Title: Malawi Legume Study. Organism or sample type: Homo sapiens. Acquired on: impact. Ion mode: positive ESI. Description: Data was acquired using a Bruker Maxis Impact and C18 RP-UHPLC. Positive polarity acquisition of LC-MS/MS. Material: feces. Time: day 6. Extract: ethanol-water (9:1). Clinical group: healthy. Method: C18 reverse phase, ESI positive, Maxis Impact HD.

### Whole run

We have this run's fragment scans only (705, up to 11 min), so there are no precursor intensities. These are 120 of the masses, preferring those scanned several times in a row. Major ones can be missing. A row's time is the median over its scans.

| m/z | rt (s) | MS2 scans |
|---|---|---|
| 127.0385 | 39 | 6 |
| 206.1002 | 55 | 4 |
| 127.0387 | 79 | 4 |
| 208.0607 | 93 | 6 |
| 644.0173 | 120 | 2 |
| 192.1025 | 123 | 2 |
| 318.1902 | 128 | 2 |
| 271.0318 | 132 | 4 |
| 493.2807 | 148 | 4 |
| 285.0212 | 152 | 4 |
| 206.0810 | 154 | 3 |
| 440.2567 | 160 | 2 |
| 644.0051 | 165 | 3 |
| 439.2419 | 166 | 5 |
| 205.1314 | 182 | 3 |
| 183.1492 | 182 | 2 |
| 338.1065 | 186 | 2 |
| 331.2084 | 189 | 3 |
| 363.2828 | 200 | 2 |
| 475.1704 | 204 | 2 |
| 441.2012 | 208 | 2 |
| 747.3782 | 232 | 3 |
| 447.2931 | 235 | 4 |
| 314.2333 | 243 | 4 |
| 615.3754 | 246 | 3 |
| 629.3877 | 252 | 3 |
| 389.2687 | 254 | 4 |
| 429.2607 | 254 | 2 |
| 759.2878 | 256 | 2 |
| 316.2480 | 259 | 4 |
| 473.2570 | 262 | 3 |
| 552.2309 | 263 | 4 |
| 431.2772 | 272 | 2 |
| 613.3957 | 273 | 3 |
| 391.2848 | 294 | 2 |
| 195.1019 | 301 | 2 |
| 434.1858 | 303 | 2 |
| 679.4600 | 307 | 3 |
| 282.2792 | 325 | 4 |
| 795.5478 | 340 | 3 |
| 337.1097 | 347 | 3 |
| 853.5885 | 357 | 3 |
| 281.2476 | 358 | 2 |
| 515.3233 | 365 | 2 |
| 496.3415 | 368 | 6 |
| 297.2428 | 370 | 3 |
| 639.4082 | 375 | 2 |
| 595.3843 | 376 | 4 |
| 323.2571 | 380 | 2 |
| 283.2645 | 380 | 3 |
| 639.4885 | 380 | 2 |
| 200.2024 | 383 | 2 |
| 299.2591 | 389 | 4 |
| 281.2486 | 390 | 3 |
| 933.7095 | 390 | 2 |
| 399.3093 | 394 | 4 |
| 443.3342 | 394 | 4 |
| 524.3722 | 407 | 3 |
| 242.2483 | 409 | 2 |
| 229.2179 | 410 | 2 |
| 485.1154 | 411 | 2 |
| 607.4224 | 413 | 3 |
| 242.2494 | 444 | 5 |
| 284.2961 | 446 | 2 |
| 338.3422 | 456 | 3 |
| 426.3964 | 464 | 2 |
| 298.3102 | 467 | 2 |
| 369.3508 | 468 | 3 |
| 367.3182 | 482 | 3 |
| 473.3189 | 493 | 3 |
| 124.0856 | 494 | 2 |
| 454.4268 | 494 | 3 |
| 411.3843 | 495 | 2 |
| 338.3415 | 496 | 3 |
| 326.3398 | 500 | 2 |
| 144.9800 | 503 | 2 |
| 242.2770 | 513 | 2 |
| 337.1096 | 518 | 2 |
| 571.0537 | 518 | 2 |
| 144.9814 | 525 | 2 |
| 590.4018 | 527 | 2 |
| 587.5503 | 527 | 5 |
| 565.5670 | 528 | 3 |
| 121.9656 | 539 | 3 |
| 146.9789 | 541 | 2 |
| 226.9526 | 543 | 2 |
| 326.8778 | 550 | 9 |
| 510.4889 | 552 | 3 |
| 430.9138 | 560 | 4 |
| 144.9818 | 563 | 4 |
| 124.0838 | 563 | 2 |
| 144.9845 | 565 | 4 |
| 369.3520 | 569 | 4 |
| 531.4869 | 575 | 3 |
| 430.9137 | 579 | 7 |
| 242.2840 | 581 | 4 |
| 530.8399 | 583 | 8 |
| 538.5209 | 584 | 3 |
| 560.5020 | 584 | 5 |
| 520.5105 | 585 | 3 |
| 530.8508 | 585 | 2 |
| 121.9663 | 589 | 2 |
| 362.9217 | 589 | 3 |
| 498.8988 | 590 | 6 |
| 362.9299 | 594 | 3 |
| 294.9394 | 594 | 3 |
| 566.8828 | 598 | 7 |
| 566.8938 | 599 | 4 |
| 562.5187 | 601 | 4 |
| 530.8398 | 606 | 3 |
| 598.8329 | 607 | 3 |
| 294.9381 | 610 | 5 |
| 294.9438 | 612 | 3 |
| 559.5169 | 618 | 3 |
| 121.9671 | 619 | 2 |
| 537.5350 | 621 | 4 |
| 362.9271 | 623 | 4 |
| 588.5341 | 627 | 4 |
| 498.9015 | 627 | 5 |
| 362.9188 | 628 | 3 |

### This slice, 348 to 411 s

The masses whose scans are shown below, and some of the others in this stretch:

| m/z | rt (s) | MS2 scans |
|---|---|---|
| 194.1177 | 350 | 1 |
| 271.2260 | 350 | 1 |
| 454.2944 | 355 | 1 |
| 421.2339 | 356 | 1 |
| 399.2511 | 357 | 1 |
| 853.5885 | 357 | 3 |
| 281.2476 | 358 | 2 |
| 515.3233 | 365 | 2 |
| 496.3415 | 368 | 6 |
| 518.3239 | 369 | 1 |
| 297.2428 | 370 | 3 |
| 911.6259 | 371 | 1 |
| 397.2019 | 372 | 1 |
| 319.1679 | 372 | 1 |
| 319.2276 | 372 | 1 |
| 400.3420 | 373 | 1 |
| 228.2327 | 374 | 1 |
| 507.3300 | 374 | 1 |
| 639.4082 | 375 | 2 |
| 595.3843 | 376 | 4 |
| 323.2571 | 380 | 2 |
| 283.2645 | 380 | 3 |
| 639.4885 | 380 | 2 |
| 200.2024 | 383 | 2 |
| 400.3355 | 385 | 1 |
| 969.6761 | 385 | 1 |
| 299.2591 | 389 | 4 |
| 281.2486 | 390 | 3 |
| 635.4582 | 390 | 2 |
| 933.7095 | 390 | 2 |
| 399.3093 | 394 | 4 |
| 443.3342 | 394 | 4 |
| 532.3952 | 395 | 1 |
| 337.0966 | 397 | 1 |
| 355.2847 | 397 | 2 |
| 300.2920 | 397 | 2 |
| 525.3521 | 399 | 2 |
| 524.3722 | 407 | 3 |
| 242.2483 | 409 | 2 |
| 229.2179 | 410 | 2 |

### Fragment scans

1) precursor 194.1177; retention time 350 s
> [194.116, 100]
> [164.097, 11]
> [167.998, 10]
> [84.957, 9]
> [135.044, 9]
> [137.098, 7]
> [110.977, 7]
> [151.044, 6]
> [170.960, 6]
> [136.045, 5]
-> Ion formula probably C11H16NO2+.

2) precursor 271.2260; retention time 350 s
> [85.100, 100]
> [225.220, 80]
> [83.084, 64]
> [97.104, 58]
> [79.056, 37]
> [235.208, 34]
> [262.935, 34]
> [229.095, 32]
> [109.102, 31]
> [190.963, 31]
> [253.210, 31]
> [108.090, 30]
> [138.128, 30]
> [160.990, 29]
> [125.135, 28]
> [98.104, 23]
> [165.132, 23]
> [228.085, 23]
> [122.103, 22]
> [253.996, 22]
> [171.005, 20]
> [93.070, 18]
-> Neutral losses: CH2O2 to 225.220. Fragments with one fitting formula: 109.102 C8H13+, 85.100 C6H13+.

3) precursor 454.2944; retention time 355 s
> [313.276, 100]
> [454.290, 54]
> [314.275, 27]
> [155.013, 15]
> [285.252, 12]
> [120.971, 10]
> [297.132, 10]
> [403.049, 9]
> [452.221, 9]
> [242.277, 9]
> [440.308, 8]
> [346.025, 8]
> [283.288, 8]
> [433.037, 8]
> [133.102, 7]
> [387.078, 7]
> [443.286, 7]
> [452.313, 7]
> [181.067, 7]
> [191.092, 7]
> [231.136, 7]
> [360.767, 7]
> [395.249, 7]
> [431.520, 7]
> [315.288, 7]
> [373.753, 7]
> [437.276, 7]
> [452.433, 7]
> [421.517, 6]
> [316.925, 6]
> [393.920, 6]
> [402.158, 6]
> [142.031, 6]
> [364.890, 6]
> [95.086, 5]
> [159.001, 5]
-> Fragments are those of a lysophosphatidylethanolamine. Mass fits LPE 16:0, C21H44NO7P, as [M+H]+.
Peak formulas, by exact mass: 454.290 precursor; 315.288 C19H39O3+; 313.276 C19H37O3+; 231.136 C15H19O2+; 133.102 C10H13+; 95.086 C7H11+

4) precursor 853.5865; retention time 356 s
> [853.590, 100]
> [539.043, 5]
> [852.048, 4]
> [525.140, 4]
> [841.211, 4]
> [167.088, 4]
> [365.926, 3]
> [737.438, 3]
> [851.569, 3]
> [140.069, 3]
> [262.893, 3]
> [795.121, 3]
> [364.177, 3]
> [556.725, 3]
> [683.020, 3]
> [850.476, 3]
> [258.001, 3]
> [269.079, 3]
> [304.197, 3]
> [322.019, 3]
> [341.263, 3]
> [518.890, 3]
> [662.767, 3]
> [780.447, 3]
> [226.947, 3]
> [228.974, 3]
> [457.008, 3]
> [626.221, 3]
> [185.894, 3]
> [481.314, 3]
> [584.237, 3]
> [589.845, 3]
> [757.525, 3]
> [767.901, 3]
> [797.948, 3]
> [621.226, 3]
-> Ion formula C42H86NaO15+; adduct and structure open. This ion alone may not settle the call.

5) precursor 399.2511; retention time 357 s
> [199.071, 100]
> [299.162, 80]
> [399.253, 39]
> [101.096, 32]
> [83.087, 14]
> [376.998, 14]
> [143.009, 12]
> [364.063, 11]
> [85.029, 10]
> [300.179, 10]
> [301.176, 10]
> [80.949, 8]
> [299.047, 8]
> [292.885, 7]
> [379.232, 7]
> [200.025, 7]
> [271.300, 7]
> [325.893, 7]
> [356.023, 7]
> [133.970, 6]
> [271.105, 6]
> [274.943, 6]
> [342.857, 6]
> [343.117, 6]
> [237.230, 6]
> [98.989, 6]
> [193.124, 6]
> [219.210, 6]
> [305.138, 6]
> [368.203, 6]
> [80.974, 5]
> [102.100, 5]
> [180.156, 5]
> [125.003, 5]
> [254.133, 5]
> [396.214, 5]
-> Ion formula probably C18H40O7P+.

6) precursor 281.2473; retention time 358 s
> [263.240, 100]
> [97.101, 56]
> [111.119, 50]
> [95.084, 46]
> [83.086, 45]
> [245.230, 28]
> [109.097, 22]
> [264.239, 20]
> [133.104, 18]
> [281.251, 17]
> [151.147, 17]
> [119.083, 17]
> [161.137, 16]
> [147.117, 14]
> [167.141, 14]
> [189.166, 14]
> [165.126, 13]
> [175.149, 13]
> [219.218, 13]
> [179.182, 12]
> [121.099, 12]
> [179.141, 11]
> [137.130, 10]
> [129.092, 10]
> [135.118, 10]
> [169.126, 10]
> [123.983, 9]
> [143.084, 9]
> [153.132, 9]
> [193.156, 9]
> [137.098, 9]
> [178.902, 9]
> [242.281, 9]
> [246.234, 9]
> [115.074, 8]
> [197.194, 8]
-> Ion formula C18H33O2+; adduct and structure open. This scan alone may not settle the call.

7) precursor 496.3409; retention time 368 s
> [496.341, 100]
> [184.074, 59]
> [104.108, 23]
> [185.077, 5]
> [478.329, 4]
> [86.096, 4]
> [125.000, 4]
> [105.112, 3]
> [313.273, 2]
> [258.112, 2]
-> lysophosphatidylcholine; LPC 16:0; C24H50NO7P; [M+H]+.
Peak formulas, by exact mass: 496.341 precursor; 478.329 C24H49NO6P+; 184.074 C5H15NO4P+; 125.000 C2H6O4P+; 104.108 C5H14NO+; 86.096 C5H12N+

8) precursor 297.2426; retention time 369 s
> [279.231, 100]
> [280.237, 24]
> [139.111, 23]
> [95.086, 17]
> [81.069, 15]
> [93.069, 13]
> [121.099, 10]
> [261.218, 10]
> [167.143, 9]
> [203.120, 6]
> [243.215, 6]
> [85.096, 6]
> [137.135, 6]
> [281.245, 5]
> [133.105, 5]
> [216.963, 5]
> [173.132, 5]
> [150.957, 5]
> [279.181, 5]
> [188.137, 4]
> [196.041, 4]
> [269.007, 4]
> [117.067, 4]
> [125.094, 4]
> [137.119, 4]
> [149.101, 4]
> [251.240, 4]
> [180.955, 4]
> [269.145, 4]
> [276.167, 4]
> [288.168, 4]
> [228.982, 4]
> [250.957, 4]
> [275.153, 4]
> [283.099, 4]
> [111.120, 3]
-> Ion formula C18H33O3+; adduct and structure open.
Peak formulas, by exact mass: 279.231 C18H31O2+; 167.143 C11H19O+; 139.111 C9H15O+; 95.086 C7H11+; 93.069 C7H9+; 81.069 C6H9+

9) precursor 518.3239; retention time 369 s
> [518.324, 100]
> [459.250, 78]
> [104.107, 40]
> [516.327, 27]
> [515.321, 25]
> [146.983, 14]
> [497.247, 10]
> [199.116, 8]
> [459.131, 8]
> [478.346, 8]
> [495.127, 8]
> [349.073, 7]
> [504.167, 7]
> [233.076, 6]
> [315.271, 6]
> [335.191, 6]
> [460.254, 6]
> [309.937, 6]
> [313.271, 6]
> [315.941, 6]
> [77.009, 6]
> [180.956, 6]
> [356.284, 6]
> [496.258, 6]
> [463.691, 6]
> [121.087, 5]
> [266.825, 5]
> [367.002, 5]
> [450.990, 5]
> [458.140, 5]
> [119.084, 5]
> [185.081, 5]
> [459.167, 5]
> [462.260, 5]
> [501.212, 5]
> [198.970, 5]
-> Elutes with scan 7, and the two masses fit one molecule, C24H50NO7P, as [M+H]+ there and [M+Na]+ here. Likely the lipid LPC 16:0 (C24H50NO7P, [M+Na]+).
Peak formulas, by exact mass: 518.324 precursor; 462.260 C20H42NNaO7P+; 459.250 C21H41NaO7P+; 185.081 C9H13O4+; 146.983 C4H4O4P+; 121.087 C5H13O3+; 104.107 C5H14NO+

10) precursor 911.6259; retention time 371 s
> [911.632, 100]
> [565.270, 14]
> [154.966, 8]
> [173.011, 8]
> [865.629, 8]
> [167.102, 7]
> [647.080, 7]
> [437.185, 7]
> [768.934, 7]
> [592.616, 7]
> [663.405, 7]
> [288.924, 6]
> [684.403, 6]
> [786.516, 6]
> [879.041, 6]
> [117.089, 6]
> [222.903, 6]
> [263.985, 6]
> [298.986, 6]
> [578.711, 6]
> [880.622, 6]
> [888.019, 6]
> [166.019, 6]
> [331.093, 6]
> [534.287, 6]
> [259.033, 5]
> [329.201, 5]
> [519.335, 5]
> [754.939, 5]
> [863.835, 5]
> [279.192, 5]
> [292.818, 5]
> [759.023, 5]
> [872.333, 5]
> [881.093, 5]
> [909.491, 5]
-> Ion formula C45H92NaO16+; adduct and structure open. This ion alone may not settle the call.

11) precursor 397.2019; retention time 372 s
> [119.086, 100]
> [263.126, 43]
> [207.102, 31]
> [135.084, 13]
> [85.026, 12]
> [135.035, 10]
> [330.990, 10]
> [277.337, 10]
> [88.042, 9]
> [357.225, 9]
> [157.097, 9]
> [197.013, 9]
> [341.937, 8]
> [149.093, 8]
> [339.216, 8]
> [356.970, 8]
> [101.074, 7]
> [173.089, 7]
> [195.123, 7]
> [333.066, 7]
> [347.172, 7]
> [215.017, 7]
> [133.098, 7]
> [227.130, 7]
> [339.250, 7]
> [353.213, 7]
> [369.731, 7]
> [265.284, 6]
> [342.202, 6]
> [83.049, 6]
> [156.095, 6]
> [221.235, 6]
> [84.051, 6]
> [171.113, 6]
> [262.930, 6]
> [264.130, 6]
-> Ion formula probably C24H29O5+.
Peak formulas, by exact mass: 353.213 C23H29O3+; 207.102 C12H15O3+; 195.123 C8H19O5+; 119.086 C9H11+; 83.049 C5H7O+

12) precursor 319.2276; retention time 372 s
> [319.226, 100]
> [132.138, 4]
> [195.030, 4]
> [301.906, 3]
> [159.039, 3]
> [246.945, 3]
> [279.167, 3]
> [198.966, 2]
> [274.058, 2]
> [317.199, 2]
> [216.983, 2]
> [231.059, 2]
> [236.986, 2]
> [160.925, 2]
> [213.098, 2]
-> Ion formula probably C20H31O3+. This scan alone may not settle the call.

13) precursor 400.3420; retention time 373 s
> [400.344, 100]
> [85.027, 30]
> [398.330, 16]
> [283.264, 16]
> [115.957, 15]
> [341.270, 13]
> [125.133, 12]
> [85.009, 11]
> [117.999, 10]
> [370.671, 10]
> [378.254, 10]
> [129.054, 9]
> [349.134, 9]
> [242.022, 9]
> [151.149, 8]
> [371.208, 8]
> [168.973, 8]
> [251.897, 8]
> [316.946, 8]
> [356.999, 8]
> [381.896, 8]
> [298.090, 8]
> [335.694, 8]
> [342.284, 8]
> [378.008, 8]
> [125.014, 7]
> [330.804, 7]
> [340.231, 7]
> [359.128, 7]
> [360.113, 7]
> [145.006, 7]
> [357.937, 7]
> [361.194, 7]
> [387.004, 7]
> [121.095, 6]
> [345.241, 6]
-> Ion formula C23H46NO4+; adduct and structure open.

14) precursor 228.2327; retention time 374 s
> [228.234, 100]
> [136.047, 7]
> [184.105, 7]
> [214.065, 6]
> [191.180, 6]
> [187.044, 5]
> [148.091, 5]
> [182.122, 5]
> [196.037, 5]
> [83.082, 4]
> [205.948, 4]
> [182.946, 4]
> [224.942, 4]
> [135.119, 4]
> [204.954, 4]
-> Ion formula probably C14H30NO+. This scan alone may not settle the call.

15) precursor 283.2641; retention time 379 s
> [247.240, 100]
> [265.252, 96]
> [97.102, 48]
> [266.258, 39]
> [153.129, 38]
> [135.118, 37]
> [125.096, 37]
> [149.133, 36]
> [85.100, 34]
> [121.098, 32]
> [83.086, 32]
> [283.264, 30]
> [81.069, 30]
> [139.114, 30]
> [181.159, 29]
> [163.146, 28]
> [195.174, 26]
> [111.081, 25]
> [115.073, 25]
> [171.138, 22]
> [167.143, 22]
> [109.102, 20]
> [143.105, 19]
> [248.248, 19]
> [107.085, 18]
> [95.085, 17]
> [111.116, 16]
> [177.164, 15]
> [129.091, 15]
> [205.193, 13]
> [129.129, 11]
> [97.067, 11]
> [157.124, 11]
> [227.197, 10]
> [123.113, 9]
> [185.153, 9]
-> Ion formula C18H35O2+; adduct and structure open.
Peak formulas, by exact mass: 283.264 precursor; 265.252 C18H33O+; 247.240 C18H31+; 195.174 C13H23O+; 185.153 C11H21O2+; 181.159 C12H21O+; 171.138 C10H19O2+; 167.143 C11H19O+; 149.133 C11H17+; 129.091 C7H13O2+; 125.096 C8H13O+; 111.116 C8H15+; 111.081 C7H11O+; 109.102 C8H13+; 107.085 C8H11+; 97.102 C7H13+; 95.085 C7H11+; 85.100 C6H13+; 83.086 C6H11+; 81.069 C6H9+

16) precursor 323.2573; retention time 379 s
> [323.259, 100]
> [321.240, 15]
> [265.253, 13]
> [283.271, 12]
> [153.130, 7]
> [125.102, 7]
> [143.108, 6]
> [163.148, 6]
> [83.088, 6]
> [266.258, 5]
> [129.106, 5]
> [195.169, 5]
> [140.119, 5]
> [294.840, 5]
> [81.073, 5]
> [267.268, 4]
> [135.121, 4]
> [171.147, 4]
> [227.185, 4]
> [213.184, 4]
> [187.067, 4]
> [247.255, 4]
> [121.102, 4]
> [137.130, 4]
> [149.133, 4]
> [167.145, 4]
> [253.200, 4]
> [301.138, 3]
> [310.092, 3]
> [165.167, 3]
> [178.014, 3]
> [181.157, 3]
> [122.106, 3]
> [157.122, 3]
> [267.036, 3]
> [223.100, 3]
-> Ion formula probably C20H35O3+.

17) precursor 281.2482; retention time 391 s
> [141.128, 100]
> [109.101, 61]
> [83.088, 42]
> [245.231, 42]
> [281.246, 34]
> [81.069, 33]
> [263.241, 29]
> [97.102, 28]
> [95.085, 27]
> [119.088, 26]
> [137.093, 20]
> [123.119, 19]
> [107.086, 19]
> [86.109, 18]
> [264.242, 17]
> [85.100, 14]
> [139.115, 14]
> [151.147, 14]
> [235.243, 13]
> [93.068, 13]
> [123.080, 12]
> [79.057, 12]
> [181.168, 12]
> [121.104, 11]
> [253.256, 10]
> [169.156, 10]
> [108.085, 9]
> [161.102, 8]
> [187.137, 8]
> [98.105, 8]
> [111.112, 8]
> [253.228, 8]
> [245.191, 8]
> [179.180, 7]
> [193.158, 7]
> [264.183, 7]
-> Ion formula C18H33O2+; adduct and structure open.
Peak formulas, by exact mass: 281.246 precursor; 235.243 C17H31+; 193.158 C13H21O+; 179.180 C13H23+; 141.128 C9H17O+; 123.080 C8H11O+; 109.101 C8H13+; 107.086 C8H11+; 97.102 C7H13+; 95.085 C7H11+; 81.069 C6H9+

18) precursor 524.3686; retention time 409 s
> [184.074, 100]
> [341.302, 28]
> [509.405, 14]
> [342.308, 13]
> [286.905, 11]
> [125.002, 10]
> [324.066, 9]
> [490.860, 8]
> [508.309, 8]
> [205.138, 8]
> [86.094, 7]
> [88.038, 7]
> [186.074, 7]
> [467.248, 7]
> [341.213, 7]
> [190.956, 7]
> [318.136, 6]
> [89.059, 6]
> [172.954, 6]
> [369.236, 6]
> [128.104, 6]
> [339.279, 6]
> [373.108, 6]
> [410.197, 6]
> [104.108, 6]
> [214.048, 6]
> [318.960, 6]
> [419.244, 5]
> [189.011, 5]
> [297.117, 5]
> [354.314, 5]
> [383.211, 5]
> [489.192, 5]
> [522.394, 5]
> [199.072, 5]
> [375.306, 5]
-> [M+H]+ of LPC 18:0, C26H54NO7P (rule-based lipid annotation).
Peak formulas, by exact mass: 214.048 C5H13NO6P+; 199.072 C6H16O5P+; 184.074 C5H15NO4P+; 104.108 C5H14NO+; 88.038 C3H6NO2+

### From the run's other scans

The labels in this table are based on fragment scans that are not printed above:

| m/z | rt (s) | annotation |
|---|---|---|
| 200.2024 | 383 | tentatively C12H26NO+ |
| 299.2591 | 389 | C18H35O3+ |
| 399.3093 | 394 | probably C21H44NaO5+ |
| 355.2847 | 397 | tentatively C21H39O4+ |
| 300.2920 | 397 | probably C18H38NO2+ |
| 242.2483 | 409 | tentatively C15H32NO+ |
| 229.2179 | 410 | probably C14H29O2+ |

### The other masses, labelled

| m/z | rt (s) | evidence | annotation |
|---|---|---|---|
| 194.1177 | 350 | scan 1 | tentatively C11H16NO2+ |
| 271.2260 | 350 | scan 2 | not assigned |
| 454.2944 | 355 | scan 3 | LPE 16:0, C21H44NO7P [M+H]+ |
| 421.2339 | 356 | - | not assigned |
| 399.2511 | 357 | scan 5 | tentatively C18H40O7P+ |
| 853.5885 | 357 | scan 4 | probably C42H86NaO15+ |
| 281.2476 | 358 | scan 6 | probably C18H33O2+ |
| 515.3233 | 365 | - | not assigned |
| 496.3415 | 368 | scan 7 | LPC 16:0, C24H50NO7P [M+H]+ |
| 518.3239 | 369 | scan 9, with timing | probably [M+Na]+ of the molecule that gives 496.3415 (LPC 16:0) |
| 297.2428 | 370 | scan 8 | C18H33O3+ |
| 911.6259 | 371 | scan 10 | probably C45H92NaO16+ |
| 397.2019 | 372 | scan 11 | tentatively C24H29O5+ |
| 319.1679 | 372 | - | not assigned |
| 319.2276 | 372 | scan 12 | tentatively C20H31O3+ |
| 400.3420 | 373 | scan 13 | probably C23H46NO4+ |
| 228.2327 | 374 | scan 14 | tentatively C14H30NO+ |
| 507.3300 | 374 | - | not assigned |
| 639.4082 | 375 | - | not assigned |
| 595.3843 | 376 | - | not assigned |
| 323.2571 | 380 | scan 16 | tentatively C20H35O3+ |
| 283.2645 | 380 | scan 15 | C18H35O2+ |
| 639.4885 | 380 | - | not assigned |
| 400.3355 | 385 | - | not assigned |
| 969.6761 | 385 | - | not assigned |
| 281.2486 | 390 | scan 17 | C18H33O2+ |
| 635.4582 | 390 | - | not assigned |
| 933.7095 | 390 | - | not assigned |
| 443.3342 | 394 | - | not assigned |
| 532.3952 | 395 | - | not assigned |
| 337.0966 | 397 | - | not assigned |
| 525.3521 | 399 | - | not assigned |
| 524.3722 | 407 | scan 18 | LPC 18:0, C26H54NO7P [M+H]+ |

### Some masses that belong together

- At 368 s, 2 masses probably come from one molecule, LPC 16:0 (C24H50NO7P): 496.3415 [M+H]+ and 518.3239 [M+Na]+.